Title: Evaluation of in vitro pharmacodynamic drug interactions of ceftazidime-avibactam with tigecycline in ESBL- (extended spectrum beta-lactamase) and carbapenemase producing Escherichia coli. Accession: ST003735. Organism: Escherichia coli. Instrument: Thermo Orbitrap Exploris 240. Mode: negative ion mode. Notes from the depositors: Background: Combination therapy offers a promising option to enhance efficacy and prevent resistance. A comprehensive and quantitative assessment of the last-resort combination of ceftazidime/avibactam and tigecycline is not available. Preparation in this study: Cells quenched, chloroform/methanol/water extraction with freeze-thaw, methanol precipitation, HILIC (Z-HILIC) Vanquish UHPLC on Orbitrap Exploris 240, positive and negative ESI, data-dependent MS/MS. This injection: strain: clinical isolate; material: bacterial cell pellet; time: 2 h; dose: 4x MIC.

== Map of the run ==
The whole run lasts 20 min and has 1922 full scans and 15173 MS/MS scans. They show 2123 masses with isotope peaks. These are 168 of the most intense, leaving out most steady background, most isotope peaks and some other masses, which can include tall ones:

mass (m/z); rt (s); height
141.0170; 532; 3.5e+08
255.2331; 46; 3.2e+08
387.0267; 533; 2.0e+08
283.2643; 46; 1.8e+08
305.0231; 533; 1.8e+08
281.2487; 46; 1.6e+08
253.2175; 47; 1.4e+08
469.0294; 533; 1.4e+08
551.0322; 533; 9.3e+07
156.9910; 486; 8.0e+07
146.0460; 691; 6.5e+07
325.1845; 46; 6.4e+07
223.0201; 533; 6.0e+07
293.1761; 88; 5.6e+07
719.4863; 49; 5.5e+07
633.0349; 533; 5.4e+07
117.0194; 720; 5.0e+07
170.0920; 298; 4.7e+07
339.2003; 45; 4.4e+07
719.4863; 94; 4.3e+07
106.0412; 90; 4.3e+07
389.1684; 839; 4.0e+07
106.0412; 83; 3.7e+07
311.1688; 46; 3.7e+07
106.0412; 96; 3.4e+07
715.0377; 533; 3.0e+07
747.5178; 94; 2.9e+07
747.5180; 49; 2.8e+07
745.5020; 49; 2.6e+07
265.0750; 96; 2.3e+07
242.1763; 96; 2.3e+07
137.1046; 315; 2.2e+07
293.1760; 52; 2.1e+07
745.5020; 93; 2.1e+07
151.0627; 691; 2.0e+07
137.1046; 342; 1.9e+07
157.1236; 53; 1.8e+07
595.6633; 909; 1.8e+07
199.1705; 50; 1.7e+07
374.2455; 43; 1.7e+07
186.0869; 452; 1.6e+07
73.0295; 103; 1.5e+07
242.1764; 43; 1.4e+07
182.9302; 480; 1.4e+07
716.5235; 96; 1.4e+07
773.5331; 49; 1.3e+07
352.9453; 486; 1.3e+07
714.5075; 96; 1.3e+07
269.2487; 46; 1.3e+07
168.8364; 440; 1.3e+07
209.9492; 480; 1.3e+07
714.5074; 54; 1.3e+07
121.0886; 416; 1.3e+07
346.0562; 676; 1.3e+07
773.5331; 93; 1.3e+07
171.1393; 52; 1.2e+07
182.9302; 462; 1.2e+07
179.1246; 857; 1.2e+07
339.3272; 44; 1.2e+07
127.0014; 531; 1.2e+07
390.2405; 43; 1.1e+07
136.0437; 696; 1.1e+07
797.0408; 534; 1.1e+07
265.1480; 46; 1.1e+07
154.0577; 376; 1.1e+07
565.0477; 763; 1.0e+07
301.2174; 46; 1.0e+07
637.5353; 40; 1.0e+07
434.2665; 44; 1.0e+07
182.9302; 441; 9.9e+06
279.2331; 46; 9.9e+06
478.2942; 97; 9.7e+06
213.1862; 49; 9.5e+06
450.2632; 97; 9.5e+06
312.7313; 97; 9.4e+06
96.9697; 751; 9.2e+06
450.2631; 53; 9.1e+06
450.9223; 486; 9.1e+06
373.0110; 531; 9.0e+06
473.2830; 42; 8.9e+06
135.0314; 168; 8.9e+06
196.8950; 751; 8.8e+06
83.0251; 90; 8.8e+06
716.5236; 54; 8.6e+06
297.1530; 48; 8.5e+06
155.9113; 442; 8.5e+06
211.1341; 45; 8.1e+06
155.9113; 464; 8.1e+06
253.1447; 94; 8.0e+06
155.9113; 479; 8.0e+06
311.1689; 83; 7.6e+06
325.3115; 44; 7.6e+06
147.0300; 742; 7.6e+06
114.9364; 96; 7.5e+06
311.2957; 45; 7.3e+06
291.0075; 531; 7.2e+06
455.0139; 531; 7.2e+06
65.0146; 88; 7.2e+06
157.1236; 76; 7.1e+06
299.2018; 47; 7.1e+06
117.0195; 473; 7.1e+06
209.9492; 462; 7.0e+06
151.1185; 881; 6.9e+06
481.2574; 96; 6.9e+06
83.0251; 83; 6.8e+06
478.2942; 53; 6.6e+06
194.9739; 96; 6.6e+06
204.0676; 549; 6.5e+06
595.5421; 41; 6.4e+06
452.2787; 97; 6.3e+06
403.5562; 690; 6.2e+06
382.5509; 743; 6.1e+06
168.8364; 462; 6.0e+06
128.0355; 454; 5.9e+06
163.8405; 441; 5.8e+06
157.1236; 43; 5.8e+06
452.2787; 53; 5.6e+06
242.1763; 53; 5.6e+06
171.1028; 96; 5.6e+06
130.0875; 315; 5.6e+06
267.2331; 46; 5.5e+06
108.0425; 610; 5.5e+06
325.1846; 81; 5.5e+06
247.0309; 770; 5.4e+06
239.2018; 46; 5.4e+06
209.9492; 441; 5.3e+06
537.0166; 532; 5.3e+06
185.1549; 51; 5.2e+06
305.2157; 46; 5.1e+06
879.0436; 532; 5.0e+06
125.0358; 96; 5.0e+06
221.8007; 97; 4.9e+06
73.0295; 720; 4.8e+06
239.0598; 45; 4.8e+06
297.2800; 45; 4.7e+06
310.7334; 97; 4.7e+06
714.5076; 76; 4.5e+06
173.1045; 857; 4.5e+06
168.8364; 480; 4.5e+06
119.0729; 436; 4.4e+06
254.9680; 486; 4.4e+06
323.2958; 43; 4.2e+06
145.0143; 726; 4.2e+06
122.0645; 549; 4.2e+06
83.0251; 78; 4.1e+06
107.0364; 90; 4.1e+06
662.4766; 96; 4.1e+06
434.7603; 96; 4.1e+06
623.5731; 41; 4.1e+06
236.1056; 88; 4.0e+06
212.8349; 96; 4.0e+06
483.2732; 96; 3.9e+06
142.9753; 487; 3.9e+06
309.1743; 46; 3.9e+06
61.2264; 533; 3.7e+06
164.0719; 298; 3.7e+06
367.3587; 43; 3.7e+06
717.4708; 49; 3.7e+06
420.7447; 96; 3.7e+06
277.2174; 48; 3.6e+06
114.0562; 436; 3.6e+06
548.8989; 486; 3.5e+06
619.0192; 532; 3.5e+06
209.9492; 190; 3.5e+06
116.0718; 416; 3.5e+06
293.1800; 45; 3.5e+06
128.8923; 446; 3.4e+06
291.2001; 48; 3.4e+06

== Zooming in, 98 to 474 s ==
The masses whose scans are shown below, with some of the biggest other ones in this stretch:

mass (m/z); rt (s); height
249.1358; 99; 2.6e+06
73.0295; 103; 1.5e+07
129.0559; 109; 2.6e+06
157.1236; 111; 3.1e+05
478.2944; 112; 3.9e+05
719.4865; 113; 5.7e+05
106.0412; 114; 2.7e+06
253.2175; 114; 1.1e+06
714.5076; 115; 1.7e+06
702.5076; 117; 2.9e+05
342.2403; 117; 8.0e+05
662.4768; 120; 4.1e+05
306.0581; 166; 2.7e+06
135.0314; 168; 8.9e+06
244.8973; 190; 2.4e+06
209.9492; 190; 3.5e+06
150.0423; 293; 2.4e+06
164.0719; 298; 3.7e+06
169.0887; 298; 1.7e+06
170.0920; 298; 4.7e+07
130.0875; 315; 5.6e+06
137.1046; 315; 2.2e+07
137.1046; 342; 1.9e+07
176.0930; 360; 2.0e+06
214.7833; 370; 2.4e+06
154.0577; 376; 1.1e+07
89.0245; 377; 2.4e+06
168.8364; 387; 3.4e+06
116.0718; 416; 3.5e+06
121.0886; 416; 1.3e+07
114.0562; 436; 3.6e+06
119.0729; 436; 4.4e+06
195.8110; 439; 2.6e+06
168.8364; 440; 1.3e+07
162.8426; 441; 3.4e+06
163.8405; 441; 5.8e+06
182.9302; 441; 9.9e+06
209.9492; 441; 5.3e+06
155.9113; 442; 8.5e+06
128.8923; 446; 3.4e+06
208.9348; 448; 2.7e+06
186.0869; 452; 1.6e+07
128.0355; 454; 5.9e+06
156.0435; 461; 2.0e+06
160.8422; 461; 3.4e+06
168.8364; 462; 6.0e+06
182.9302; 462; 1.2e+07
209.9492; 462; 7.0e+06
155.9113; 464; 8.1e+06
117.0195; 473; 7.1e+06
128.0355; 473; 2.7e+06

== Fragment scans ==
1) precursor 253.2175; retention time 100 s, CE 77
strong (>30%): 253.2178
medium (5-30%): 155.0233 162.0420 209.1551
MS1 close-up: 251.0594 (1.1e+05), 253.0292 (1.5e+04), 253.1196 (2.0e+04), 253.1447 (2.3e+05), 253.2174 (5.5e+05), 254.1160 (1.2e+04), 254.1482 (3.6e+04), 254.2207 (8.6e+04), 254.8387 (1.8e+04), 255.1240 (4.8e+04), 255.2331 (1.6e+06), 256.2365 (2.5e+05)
Composition C16H29O2-; not identified further. May be an in-source fragment.
Fragment ions: 209.1551 = C13H21O2- (loss of C3H8) | 253.2178 = C16H29O2- (precursor)

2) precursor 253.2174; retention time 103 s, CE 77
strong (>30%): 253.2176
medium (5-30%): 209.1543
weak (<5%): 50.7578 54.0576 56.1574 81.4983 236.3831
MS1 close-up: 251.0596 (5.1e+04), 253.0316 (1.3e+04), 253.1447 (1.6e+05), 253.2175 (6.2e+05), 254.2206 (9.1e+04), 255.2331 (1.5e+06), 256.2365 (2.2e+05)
Composition C16H29O2-; not identified further. A better scan would help confirm this.

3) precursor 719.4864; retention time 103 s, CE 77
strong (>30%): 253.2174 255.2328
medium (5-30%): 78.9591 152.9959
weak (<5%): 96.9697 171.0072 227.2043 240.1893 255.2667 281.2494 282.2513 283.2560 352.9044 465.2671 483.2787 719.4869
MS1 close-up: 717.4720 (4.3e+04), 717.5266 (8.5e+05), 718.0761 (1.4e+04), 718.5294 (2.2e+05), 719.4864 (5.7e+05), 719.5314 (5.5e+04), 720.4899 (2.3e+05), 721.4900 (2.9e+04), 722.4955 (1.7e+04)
Fragments are those of a phosphatidylglycerol (or its isomer BMP). Mass fits PG 16:0_16:1, C38H73O10P, as [M-H]-.
Fragment ions: 78.9591 = O3P- | 152.9959 = C3H6O5P- | 253.2174 = C16H29O2- | 255.2328 = C16H31O2- | 281.2494 = C18H33O2- | 719.4869 = C38H72O10P- (precursor)

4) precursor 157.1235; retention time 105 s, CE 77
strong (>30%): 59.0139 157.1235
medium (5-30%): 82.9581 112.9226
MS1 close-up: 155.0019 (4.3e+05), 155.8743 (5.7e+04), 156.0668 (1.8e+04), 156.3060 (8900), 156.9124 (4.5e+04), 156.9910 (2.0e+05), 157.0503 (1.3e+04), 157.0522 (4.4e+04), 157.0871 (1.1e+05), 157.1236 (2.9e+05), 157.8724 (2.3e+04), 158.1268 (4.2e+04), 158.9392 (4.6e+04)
C9H17O2-; most likely C9H18O2 as [M-H]-. No structure assigned.
Fragment ions: 59.0139 = C2H3O2- (loss of C7H14) | 157.1235 = C9H17O2- (precursor)
Structure candidates for C9H18O2 [M-H]-, most likely first: 0.14 Heptyl acetate, CCCCCCCOC(C)=O | 0.07 3,5,5-trimethyl-hexanoic acid, CC(CC(=O)O)CC(C)(C)C | 0.79 other

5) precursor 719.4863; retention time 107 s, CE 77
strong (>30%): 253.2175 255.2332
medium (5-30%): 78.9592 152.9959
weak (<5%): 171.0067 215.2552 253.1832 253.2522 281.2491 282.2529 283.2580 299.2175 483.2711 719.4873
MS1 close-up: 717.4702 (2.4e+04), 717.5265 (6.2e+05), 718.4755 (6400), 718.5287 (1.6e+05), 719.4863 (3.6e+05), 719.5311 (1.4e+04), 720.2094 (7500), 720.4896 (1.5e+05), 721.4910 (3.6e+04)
Level 3: PG 16:0_16:1 | C38H73O10P | [M-H]-.
Fragment ions: 78.9592 = O3P- | 152.9959 = C3H6O5P- | 253.2175 = C16H29O2- | 255.2332 = C16H31O2- | 281.2491 = C18H33O2- | 719.4873 = C38H72O10P- (precursor)

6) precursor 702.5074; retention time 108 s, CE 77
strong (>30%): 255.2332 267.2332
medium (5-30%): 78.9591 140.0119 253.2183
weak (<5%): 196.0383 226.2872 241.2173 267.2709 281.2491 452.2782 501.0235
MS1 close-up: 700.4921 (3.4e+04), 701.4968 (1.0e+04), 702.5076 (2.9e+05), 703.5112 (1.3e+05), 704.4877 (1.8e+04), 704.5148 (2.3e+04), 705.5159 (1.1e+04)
phosphatidylethanolamine; PE 16:0_17:1; C38H74NO8P; [M-H]-.
Fragment ions: 78.9591 = O3P- | 140.0119 = C2H7NO4P- | 253.2183 = C16H29O2- | 255.2332 = C16H31O2- | 267.2332 = C17H31O2- | 281.2491 = C18H33O2-

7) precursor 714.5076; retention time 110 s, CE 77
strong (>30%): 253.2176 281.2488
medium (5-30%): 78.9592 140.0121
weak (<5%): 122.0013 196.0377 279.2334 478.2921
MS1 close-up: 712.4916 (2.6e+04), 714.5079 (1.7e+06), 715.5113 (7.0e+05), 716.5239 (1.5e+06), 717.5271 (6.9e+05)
Lipid: PE 16:1_18:1 (C39H74NO8P, [M-H]-).
Fragment ions: 78.9592 = O3P- | 140.0121 = C2H7NO4P- | 253.2176 = C16H29O2- | 281.2488 = C18H33O2-

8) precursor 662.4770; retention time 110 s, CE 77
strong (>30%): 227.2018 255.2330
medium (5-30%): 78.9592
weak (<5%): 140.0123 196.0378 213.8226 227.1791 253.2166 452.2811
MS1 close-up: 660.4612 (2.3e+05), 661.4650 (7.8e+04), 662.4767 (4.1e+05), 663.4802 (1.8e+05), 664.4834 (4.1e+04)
Fragments are those of a phosphatidylethanolamine. Mass fits PE 14:0_16:0, C35H70NO8P, as [M-H]-. The spectrum gives chain length, not branching or attachment site.
Fragment ions: 78.9592 = O3P- | 140.0123 = C2H7NO4P- | 227.2018 = C14H27O2- | 255.2330 = C16H31O2-

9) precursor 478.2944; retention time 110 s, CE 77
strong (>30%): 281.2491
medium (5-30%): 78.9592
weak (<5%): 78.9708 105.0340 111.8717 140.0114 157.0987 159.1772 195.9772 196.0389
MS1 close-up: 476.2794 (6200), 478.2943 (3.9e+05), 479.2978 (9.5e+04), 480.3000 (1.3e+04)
Lipid: LPE 18:1 (C23H46NO7P, [M-H]-). Double-bond position and branching are not determined.
Fragment ions: 78.9592 = O3P- | 281.2491 = C18H33O2-

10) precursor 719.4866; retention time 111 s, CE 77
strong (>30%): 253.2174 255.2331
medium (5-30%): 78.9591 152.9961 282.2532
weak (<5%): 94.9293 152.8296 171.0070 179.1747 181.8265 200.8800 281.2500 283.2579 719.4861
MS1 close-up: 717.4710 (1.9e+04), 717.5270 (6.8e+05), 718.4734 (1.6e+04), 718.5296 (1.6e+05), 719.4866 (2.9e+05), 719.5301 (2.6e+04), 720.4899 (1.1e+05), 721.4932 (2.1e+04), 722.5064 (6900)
The fragments point to phosphatidylglycerol (or its isomer BMP): PG 16:0_16:1, C38H73O10P, [M-H]-. Double-bond positions are not determined.
Fragment ions: 78.9591 = O3P- | 152.9961 = C3H6O5P- | 253.2174 = C16H29O2- | 255.2331 = C16H31O2- | 719.4861 = C38H72O10P- (precursor)

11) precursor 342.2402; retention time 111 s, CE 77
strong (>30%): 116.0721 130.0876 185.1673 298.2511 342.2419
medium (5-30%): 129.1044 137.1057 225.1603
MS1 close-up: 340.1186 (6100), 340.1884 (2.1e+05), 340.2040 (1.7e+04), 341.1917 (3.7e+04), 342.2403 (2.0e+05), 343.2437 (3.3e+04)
C17H32N3O4-; most likely C17H33N3O4 as [M-H]-. No structure assigned.
Fragment ions: 116.0721 = C5H10NO2- | 129.1044 = C6H13N2O- | 130.0876 = C6H12NO2- | 225.1603 = C12H21N2O2- | 298.2511 = C16H32N3O2- (loss of CO2) | 342.2419 = C17H32N3O4- (precursor)

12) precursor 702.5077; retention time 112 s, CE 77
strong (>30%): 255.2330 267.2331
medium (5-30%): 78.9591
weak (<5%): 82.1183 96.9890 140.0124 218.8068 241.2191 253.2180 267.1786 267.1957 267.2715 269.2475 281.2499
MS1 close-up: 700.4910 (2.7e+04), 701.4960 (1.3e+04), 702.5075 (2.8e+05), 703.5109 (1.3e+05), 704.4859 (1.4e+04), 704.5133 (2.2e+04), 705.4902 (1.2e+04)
Level 3: PE 16:0_17:1 | C38H74NO8P | [M-H]-.
Fragment ions: 78.9591 = O3P- | 140.0124 = C2H7NO4P- | 253.2180 = C16H29O2- | 255.2330 = C16H31O2- | 267.2331 = C17H31O2-

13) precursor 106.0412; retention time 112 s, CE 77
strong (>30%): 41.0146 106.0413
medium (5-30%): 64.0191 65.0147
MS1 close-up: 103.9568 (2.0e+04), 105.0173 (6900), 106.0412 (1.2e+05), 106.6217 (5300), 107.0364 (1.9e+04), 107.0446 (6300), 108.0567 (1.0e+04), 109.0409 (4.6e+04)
C5H4N3-; most likely C5H5N3 as [M-H]-. No structure assigned.
Fragment ions: 64.0191 = C4H2N- (loss of CH2N2) | 65.0147 = C3HN2- (loss of C2H3N) | 106.0413 = C5H4N3- (precursor)
Structure candidates for C5H5N3 [M-H]-, most likely first: 0.11 5-ethynyl-1H-imidazol-2-amine, C#Cc1cnc(N)[nH]1 | 0.04 CC(CC#N)=NC#N (in silico) | 0.85 other

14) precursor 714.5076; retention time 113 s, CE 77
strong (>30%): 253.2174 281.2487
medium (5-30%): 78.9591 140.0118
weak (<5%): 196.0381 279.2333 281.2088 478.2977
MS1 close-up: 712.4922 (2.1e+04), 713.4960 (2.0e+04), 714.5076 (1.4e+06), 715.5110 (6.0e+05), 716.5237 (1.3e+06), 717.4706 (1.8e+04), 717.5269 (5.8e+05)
Lipid: PE 16:1_18:1 (C39H74NO8P, [M-H]-). Chain lengths come from the fragments; sn-positions and double-bond positions are open.
Fragment ions: 78.9591 = O3P- | 140.0118 = C2H7NO4P- | 253.2174 = C16H29O2- | 281.2487 = C18H33O2-

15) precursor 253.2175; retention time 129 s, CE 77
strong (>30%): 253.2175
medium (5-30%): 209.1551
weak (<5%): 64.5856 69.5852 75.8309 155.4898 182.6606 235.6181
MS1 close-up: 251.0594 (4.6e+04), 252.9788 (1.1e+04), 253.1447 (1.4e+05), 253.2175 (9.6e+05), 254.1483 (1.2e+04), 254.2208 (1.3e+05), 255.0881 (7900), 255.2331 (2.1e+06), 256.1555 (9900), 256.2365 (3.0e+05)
Composition C16H29O2-; not identified further. A better scan would help confirm this.

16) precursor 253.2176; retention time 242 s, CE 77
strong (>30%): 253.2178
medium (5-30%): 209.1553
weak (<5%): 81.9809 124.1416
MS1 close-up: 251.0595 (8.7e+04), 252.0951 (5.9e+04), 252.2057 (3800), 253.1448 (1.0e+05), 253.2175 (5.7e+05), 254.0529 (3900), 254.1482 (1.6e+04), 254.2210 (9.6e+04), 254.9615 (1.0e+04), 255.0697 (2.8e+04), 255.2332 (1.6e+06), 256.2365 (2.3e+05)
Composition C16H29O2-; not identified further. May be an in-source fragment.
Fragment ions: 209.1553 = C13H21O2- (loss of C3H8) | 253.2178 = C16H29O2- (precursor)

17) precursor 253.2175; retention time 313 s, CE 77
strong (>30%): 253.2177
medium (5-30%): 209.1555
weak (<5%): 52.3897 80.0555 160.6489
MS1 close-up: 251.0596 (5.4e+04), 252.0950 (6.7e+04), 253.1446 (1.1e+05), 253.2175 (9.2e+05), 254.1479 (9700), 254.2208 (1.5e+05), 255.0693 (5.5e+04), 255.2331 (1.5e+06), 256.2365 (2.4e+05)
C16H29O2-; most likely C16H30O2 as [M-H]-. No structure assigned. A better scan would help confirm this.
Fragment ions: 209.1555 = C13H21O2- (loss of C3H8) | 253.2177 = C16H29O2- (precursor)

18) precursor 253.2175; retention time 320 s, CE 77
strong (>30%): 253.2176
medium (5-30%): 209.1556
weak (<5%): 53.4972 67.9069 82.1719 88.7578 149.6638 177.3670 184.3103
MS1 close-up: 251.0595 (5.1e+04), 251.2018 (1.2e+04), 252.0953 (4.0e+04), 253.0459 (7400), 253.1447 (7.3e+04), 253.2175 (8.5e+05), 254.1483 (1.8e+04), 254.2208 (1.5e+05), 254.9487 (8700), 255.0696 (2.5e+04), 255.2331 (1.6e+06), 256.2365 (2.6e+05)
Composition C16H29O2-; not identified further. A better scan would help confirm this.

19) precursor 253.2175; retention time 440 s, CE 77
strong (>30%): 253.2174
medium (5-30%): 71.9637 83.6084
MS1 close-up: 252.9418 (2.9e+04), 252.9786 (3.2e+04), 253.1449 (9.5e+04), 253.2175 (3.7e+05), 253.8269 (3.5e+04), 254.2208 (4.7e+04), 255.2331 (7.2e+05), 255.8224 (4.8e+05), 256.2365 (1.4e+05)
Ion formula probably C16H29O2-. A better scan would help confirm this.

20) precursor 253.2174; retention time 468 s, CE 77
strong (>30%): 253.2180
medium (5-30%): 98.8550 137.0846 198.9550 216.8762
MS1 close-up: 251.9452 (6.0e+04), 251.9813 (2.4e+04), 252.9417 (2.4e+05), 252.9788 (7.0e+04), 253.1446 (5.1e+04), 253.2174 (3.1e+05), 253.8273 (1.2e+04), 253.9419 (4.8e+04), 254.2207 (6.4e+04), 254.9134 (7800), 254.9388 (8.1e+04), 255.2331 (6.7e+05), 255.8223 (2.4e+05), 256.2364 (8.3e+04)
Composition C16H29O2-; not identified further. The spectrum may be mixed.

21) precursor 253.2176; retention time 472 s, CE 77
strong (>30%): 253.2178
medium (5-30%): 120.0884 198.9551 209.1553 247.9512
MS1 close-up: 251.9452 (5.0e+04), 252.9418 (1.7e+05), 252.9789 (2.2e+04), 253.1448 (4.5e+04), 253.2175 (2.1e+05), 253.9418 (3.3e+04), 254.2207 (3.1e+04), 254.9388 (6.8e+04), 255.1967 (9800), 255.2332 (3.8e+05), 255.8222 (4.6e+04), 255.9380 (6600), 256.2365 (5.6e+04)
C16H29O2-; most likely C16H30O2 as [M-H]-. No structure assigned. The spectrum may be mixed.

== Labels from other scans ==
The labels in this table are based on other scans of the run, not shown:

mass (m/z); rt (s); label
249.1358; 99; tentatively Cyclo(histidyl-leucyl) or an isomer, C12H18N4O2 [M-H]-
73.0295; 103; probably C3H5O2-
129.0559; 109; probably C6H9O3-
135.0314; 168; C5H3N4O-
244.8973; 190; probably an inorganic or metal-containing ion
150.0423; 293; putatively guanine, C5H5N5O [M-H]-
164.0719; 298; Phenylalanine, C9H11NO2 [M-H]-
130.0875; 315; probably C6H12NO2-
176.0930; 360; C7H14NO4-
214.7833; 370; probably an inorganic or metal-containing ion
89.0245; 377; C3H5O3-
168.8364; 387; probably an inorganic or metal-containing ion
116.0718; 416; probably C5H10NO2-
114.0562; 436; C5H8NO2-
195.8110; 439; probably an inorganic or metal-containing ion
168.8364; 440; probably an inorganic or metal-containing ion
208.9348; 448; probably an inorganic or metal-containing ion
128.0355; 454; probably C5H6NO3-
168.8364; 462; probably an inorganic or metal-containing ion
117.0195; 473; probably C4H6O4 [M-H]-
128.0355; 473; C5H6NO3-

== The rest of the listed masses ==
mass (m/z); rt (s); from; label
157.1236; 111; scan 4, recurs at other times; probably C9H18O2 [M-H]- (perhaps background, or a peak's tail)
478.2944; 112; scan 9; LPE 18:1, C23H46NO7P [M-H]-
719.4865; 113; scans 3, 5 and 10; PG 16:0_16:1 or its isomer BMP, C38H73O10P [M-H]-
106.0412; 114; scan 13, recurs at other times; probably C5H5N3 [M-H]- (perhaps background, or a peak's tail)
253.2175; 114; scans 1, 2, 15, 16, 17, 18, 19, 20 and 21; probably C16H30O2 [M-H]-
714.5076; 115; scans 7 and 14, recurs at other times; PE 16:1_18:1, C39H74NO8P [M-H]- (perhaps background, or a peak's tail)
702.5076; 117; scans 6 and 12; PE 16:0_17:1, C38H74NO8P [M-H]-
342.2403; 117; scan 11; probably C17H33N3O4 [M-H]-
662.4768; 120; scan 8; PE 14:0_16:0, C35H70NO8P [M-H]-
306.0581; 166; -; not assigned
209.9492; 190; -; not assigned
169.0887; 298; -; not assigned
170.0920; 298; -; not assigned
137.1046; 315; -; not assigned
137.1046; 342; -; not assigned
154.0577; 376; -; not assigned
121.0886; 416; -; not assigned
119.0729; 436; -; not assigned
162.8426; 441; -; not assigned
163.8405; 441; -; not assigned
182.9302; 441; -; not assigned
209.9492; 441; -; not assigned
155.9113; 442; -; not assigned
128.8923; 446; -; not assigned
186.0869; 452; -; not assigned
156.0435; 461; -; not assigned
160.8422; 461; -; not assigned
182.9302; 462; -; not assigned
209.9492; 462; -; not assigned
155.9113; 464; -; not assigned